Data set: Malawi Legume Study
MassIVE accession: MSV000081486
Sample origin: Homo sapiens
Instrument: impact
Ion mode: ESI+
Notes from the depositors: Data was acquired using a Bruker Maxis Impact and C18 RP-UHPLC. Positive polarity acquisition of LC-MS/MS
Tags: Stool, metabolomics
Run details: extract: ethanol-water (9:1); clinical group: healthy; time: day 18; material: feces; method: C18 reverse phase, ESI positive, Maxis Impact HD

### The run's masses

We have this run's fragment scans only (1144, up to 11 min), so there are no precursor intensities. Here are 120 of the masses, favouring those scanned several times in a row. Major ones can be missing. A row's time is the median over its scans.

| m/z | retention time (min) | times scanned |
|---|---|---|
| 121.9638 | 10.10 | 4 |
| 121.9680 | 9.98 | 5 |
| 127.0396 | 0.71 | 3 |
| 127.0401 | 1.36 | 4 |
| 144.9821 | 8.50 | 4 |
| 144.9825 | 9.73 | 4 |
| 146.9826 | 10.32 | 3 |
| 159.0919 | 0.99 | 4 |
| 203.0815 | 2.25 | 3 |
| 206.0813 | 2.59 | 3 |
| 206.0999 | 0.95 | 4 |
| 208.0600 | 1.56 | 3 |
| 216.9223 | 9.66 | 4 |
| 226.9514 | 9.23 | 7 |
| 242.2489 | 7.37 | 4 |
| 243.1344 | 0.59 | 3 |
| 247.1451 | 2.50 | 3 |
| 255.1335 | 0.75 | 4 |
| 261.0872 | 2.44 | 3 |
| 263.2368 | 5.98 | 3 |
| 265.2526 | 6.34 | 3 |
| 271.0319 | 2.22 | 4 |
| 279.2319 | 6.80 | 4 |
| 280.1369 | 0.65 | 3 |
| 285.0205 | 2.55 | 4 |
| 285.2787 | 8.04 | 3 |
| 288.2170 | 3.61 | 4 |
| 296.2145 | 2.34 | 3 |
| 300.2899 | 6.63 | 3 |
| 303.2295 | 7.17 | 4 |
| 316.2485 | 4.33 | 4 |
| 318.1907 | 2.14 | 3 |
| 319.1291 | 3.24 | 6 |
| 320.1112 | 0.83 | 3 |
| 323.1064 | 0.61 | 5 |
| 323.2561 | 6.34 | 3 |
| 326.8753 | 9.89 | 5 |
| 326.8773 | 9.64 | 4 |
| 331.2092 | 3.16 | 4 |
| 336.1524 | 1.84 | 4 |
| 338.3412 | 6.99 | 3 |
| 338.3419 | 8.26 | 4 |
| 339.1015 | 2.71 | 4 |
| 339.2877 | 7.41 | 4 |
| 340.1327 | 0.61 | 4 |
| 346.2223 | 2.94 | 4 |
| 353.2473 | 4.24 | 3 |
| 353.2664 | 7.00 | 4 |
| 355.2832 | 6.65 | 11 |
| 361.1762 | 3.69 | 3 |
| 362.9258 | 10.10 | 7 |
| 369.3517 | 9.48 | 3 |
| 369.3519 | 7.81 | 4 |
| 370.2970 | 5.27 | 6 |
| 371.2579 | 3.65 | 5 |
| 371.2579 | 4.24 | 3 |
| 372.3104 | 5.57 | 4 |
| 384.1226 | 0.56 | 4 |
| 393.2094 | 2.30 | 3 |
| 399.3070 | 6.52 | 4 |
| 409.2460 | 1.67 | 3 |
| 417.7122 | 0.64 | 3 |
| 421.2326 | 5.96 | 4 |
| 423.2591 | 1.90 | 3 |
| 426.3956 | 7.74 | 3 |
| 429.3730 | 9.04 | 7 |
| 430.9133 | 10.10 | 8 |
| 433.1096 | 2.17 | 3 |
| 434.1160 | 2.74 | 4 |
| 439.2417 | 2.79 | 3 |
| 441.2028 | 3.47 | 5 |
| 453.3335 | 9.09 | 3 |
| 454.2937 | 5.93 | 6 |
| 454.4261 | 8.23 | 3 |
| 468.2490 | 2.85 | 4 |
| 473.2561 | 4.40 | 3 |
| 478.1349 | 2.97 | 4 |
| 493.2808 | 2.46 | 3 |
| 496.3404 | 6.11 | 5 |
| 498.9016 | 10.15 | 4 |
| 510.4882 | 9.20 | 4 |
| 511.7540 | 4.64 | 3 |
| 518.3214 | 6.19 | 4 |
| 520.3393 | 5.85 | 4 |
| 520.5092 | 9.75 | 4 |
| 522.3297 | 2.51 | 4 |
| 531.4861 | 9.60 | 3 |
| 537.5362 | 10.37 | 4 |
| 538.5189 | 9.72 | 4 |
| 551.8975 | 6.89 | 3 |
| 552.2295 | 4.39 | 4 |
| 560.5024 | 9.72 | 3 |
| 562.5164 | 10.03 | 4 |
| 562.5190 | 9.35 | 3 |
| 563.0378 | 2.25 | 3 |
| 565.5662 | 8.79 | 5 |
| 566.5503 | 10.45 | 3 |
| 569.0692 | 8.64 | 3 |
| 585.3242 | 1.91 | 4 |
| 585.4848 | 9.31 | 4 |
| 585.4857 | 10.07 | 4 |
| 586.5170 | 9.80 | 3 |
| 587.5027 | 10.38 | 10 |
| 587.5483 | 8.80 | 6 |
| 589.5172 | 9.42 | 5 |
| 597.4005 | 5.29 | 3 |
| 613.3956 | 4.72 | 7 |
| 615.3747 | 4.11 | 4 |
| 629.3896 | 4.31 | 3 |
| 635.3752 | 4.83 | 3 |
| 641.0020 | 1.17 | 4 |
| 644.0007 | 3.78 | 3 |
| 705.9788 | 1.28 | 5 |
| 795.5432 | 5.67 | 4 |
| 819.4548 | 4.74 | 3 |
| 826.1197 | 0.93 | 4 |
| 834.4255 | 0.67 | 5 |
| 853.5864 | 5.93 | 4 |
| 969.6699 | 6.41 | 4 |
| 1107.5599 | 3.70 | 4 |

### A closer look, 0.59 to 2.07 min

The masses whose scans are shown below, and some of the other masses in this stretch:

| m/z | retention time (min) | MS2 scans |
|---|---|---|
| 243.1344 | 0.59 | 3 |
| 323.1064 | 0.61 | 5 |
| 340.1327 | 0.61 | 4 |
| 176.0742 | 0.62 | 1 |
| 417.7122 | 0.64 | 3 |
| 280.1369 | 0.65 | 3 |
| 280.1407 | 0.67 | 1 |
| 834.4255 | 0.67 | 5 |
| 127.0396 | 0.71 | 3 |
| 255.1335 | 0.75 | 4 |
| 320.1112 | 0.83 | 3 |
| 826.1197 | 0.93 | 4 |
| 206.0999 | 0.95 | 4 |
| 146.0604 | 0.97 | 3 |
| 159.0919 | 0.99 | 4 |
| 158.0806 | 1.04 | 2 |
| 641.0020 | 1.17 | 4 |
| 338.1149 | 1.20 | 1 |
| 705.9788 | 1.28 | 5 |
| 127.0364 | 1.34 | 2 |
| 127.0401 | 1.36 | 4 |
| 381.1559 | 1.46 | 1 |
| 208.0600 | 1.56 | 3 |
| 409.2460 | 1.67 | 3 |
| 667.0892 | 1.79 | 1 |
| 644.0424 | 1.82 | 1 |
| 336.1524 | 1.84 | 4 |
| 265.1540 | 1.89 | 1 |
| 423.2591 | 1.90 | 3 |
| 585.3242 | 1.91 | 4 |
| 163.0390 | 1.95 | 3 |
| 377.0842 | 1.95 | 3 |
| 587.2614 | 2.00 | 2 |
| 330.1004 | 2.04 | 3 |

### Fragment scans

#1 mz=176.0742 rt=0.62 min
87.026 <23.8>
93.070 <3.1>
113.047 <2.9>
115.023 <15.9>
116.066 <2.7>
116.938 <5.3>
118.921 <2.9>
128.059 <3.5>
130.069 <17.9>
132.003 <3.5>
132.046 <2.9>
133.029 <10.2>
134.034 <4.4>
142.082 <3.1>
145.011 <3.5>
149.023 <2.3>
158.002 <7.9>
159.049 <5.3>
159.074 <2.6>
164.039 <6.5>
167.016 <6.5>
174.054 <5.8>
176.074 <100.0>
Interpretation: Ion formula probably C7H14NO2S+. This spectrum alone may not be enough to confirm it.

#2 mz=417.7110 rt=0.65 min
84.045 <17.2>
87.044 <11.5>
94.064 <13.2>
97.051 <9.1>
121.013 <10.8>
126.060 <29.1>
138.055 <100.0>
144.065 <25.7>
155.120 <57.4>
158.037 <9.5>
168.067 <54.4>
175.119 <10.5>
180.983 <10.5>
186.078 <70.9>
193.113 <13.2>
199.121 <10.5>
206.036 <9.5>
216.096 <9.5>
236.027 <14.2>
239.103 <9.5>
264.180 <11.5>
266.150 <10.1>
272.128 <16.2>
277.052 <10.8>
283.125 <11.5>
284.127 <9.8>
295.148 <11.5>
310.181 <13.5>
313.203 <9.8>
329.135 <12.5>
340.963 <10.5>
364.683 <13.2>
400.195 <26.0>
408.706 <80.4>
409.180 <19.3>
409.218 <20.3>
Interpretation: Low-mass fragments fit 144.065 C6H10NO3+, 87.044 C4H7O2+, 84.045 C4H6NO+. Formula: undetermined. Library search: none.

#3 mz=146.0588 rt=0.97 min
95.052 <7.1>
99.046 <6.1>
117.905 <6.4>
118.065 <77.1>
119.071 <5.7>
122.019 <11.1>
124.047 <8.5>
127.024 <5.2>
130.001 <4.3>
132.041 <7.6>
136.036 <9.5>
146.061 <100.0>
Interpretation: Ion formula C9H8NO+; adduct and structure open. (p = 0.95). Likely class: Indoles and derivatives. This scan alone may not settle the call.
Annotated peaks: 118.065: C8H8N+ | 146.061: C9H8NO+ precursor

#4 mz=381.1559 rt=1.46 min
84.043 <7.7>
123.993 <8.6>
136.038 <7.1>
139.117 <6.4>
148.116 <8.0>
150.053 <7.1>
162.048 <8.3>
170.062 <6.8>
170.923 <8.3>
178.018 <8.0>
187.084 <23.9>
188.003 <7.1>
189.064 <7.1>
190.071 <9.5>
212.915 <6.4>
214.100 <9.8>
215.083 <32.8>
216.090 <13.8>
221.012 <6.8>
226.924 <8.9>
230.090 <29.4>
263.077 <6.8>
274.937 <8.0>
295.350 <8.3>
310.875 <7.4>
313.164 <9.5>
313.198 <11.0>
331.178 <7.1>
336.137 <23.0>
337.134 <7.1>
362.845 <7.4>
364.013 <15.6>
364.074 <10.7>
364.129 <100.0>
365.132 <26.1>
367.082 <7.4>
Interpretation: Ion formula probably C20H21N4O4+. (p = 0.66).
Annotated peaks: 230.090: C12H12N3O2+ | 263.077: C11H11N4O4+ | 364.129: C20H18N3O4+

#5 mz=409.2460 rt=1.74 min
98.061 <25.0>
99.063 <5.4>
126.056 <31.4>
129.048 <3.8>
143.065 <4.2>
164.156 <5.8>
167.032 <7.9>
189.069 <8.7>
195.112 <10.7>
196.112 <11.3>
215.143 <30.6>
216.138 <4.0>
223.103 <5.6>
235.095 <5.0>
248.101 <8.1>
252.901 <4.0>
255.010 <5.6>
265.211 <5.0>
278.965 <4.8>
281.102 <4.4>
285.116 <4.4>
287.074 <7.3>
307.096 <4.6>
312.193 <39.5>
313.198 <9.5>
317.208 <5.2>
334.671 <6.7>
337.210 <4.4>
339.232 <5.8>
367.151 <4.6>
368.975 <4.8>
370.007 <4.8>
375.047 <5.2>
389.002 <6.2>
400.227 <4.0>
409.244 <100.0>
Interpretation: Ion C20H33N4O5+, likely [M+H]+ of C20H32N4O5; structure open. This scan alone may not settle the call. (p = 0.81).
Ranked candidates for C20H32N4O5 [M+H]+: CC(C)C(NC(=O)C1CCCN1C(=O)C1CCCN1C(=O)C1CCCN1)C(=O)O (in silico): 0.19 | none of these: 0.81
Annotated peaks: 98.061: C5H8NO+ | 126.056: C6H8NO2+ | 189.069: C15H9+ | 195.112: C10H15N2O2+ | 196.112: C14H14N+ | 215.143: C15H19O+ | 216.138: C14H18NO+ | 223.103: C6H15N4O5+ | 235.095: C13H15O4+ | 265.211: C12H29N2O4+ | 312.193: C15H26N3O4+ | 317.208: C15H29N2O5+ | 337.210: C18H29N2O4+ | 409.244: C20H33N4O5+ precursor

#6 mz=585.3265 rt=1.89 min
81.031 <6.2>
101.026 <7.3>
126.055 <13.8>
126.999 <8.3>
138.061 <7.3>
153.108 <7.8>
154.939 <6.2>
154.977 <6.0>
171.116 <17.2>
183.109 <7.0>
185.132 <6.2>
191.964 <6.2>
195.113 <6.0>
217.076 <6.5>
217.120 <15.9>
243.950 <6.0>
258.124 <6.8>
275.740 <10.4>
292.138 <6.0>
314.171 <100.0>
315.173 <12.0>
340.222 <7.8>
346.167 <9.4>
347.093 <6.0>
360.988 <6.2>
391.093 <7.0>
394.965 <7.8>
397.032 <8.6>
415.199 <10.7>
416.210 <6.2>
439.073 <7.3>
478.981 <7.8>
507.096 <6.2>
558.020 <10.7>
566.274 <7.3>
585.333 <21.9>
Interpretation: Ion C26H45N6O9+, likely [M+H]+ of C26H44N6O9; structure open. (p = 0.90). Likely class: Polypeptides. This scan alone may not settle the call.
Ranked candidates for C26H44N6O9 [M+H]+: CC(N)C(=O)NC(C(=O)NC(C(=O)N1CCCC1C(=O)N1CCCC1C(=O)NC(C(=O)O)C(C)O)C(C)O)C(C)C (in silico): 0.12 | none of these: 0.88
Annotated peaks: 126.055: C6H8NO2+ | 171.116: C13H15+ | 183.109: C4H15N4O4+ | 185.132: C14H17+ | 195.113: C10H15N2O2+ | 258.124: C14H16N3O2+ | 314.171: C14H24N3O5+ | 340.222: C17H30N3O4+ | 346.167: C19H24NO5+ | 347.093: C10H15N6O8+

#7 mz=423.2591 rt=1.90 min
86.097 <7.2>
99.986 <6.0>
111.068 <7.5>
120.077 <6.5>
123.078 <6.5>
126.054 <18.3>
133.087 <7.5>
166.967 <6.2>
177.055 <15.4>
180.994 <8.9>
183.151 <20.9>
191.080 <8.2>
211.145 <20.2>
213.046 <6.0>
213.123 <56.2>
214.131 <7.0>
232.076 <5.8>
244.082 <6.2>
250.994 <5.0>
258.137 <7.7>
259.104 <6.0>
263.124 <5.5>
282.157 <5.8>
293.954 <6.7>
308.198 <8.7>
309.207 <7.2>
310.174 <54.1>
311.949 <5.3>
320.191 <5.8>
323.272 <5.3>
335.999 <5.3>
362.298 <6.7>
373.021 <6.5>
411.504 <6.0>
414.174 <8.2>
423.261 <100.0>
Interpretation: Ion C21H35N4O5+, likely [M+H]+ of C21H34N4O5; structure open. (p = 0.92). Likely class: Polypeptides. This scan alone may not settle the call.
Ranked candidates for C21H34N4O5 [M+H]+: CC(C)CC(N)C(=O)N1CCCC1C(=O)N1CCCC1C(=O)N1CCCC1C(=O)O (in silico): 0.09 | CCC(C)C(N)C(=O)N1CCCC1C(=O)N1CCCC1C(=O)N1CCCC1C(=O)O (in silico): 0.08 | none of these: 0.83
Annotated peaks: 86.097: C5H12N+ | 120.077: C3H10N3O2+ | 126.054: C6H8NO2+ | 177.055: C10H9O3+ | 211.145: C11H19N2O2+ | 213.123: C10H17N2O3+ | 232.076: C16H10NO+ | 259.104: C9H15N4O5+ | 310.174: C15H24N3O4+ | 323.272: C19H35N2O2+ | 423.261: C21H35N4O5+ precursor

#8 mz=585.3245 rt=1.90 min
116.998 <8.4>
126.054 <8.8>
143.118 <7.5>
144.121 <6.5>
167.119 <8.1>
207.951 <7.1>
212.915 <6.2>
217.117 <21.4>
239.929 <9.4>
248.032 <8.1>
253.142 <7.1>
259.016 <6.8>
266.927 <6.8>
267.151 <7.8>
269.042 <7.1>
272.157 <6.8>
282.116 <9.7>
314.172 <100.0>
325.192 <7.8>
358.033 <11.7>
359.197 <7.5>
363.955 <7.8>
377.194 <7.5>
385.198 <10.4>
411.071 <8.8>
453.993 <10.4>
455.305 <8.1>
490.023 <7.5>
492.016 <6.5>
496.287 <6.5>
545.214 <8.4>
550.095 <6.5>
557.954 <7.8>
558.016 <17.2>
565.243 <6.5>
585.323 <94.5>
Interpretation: Ion C26H45N6O9+, likely [M+H]+ of C26H44N6O9; structure open. This scan alone may not settle the call. (p = 0.91).
Ranked candidates for C26H44N6O9 [M+H]+: CC(N)C(=O)NC(C(=O)NC(C(=O)N1CCCC1C(=O)N1CCCC1C(=O)NC(C(=O)O)C(C)O)C(C)O)C(C)C (in silico): 0.14 | none of these: 0.86
Annotated peaks: 126.054: C6H8NO2+ | 143.118: C7H15N2O+ | 167.119: C9H15N2O+ | 272.157: C7H22N5O6+ | 359.197: C20H27N2O4+ | 585.323: C26H45N6O9+ precursor

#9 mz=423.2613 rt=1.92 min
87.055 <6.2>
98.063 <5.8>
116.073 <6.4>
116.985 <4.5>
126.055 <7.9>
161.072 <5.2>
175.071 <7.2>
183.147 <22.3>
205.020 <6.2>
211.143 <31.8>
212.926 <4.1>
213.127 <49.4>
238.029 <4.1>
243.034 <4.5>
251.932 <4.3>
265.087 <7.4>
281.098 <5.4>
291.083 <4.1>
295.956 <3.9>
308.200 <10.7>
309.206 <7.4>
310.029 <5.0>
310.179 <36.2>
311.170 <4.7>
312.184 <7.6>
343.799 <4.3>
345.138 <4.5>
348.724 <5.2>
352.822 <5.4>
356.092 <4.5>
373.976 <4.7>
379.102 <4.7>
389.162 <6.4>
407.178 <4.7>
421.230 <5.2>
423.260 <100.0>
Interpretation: Ion C21H35N4O5+, likely [M+H]+ of C21H34N4O5; structure open. (p = 0.93). Likely class: Polypeptides. This scan alone may not settle the call.
Ranked candidates for C21H34N4O5 [M+H]+: CC(C)CC(N)C(=O)N1CCCC1C(=O)N1CCCC1C(=O)N1CCCC1C(=O)O (in silico): 0.09 | CCC(C)C(N)C(=O)N1CCCC1C(=O)N1CCCC1C(=O)N1CCCC1C(=O)O (in silico): 0.08 | none of these: 0.83
Annotated peaks: 87.055: C3H7N2O+ | 126.055: C6H8NO2+ | 161.072: C9H9N2O+ | 175.071: C6H11N2O4+ | 211.143: C11H19N2O2+ | 213.127: C15H17O+ | 310.179: C20H24NO2+ | 311.170: C14H23N4O4+ | 423.260: C21H35N4O5+ precursor

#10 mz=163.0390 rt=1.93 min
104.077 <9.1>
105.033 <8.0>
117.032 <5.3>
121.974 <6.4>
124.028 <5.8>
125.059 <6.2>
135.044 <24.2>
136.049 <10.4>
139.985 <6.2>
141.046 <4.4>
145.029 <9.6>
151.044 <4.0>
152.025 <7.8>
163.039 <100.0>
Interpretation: Ion C9H7O3+, likely [M+H]+ of C9H6O3; structure open.

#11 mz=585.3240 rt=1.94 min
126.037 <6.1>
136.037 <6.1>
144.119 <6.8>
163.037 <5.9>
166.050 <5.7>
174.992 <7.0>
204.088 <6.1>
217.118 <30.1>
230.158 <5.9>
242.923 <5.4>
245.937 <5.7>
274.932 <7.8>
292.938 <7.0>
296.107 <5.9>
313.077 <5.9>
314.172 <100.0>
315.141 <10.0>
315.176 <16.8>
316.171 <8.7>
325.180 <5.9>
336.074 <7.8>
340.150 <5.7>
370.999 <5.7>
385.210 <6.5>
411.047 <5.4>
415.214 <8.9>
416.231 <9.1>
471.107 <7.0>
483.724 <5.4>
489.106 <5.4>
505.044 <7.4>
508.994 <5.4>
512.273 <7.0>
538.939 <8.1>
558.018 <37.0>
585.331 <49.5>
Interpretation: Ion C26H45N6O9+, likely [M+H]+ of C26H44N6O9; structure open. This scan alone may not settle the call. (p = 0.89).
Ranked candidates for C26H44N6O9 [M+H]+: CC(N)C(=O)NC(C(=O)NC(C(=O)N1CCCC1C(=O)N1CCCC1C(=O)NC(C(=O)O)C(C)O)C(C)O)C(C)C (in silico): 0.12 | none of these: 0.88
Annotated peaks: 166.050: C8H8NO3+ | 204.088: C9H10N5O+ | 314.172: C14H24N3O5+ | 325.180: C10H25N6O6+ | 340.150: C15H22N3O6+ | 385.210: C17H29N4O6+ | 512.273: C23H38N5O8+

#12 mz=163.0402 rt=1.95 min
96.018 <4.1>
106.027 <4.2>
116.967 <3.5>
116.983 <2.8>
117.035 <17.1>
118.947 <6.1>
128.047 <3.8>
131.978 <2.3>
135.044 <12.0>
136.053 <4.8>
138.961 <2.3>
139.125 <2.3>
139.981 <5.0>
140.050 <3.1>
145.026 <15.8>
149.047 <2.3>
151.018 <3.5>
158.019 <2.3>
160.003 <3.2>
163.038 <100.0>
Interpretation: Ion C9H7O3+, likely [M+H]+ of C9H6O3; structure open.

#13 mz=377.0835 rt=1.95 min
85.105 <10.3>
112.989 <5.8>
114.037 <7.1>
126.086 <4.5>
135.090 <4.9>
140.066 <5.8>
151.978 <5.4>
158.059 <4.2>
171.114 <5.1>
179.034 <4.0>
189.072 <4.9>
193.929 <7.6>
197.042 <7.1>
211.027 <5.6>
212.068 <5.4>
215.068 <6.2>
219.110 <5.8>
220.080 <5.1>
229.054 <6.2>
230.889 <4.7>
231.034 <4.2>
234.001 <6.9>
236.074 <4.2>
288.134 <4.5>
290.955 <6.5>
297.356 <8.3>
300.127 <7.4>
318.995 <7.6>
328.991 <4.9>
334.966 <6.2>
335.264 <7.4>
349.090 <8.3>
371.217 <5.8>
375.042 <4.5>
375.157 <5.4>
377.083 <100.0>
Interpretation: Ion formula probably C16H18NaO9+. This scan alone may not settle the call.

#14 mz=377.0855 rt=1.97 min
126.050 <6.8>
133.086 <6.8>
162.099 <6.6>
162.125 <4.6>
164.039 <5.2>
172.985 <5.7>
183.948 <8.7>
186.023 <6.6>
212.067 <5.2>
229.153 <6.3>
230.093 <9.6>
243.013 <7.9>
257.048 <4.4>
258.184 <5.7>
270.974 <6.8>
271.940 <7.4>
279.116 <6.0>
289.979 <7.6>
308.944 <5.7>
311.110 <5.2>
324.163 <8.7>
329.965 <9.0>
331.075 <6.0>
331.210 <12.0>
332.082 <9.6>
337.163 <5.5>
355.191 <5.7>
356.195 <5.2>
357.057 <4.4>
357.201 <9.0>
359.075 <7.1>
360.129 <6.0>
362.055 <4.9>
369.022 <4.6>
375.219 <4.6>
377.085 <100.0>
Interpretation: Ion formula probably C16H18NaO9+. This scan alone may not settle the call.

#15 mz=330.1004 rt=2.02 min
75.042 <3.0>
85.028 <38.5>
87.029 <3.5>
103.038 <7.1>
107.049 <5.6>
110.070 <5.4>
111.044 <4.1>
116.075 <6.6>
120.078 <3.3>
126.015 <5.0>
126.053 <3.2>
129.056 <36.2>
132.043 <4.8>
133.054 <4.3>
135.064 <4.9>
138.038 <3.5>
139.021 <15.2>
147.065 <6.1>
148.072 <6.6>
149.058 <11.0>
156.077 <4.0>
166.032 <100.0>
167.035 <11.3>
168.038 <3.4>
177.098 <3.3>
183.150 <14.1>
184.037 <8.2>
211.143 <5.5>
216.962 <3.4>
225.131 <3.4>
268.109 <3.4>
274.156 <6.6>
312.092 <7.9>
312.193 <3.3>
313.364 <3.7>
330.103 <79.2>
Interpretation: Candidate ion formulas, none certain: C14H20NO6S+, score 0.52. The first would be C14H19NO6S as [M+H]+. If C14H20NO6S+: peaks explained: 312.092 C14H18NO5S+, 166.032 C8H8NOS+, 149.058 C9H9O2+, 147.065 C6H11O4+, 139.021 C7H7OS+, 135.064 C5H11O4+, 129.056 C6H9O3+, 111.044 C6H7O2+, 107.049 C7H7O+, 103.038 C4H7O3+, 85.028 C4H5O2+. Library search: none.

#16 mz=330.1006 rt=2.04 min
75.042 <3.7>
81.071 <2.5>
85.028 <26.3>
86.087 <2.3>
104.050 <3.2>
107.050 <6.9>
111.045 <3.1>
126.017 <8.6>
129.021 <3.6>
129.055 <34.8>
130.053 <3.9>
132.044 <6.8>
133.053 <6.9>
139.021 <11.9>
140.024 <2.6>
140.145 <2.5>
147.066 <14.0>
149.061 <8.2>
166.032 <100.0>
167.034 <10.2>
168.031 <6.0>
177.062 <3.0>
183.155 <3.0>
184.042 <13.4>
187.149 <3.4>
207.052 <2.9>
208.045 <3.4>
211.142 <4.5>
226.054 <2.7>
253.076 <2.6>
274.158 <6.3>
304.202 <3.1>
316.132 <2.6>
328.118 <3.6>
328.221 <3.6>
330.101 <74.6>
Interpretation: Ion formula probably C14H20NO6S+. (p = 0.64).
Annotated peaks: 85.028: C4H5O2+ | 107.050: C7H7O+ | 129.055: C6H9O3+ | 132.044: C8H6NO+ | 139.021: C7H7OS+ | 147.066: C6H11O4+ | 166.032: C8H8NOS+ | 168.031: C4H10NO4S+ | 184.042: C8H10NO2S+ | 330.101: C14H20NO6S+ precursor

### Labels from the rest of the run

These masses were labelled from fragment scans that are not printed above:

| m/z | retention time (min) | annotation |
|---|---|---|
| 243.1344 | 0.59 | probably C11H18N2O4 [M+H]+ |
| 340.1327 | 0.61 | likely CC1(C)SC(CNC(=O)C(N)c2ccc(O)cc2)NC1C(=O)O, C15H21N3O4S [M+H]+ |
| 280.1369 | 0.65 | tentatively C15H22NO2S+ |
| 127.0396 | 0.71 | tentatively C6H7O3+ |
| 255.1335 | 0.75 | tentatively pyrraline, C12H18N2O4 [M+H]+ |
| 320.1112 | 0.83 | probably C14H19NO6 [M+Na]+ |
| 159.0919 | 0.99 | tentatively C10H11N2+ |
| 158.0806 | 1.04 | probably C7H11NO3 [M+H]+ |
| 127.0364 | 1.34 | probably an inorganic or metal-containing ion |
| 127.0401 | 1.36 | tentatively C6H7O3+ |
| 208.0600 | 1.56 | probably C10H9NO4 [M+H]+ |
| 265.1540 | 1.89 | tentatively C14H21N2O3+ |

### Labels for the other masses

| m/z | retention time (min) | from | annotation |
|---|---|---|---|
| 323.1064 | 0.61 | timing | probably [M+H-NH3]+ of the molecule that gives 340.1327 (likely CC1(C)SC(CNC(=O)C(N)c2ccc(O)cc2)NC1C(=O)O) |
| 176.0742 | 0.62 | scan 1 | tentatively C7H14NO2S+ |
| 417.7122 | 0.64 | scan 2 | unknown |
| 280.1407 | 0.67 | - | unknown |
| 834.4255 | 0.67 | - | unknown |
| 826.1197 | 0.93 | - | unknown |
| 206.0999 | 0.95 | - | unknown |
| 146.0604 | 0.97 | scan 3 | probably C9H8NO+ |
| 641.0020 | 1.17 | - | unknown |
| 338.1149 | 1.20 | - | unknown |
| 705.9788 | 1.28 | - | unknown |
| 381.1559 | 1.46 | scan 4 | tentatively C20H21N4O4+ |
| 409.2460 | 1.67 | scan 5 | probably C20H32N4O5 [M+H]+ |
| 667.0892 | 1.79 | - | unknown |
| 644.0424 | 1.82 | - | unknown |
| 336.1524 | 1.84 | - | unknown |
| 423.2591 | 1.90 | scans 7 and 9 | probably C21H34N4O5 [M+H]+ |
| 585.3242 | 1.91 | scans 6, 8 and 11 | probably C26H44N6O9 [M+H]+ |
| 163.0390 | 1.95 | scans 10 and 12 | probably C9H6O3 [M+H]+ |
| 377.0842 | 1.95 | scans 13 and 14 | tentatively C16H18NaO9+ |
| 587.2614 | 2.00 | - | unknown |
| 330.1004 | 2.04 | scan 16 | tentatively C14H20NO6S+ |

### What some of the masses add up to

- At 0.61 min, 2 masses probably come from one molecule, likely CC1(C)SC(CNC(=O)C(N)c2ccc(O)cc2)NC1C(=O)O (C15H21N3O4S): 340.1327 [M+H]+ and 323.1064 [M+H-NH3]+.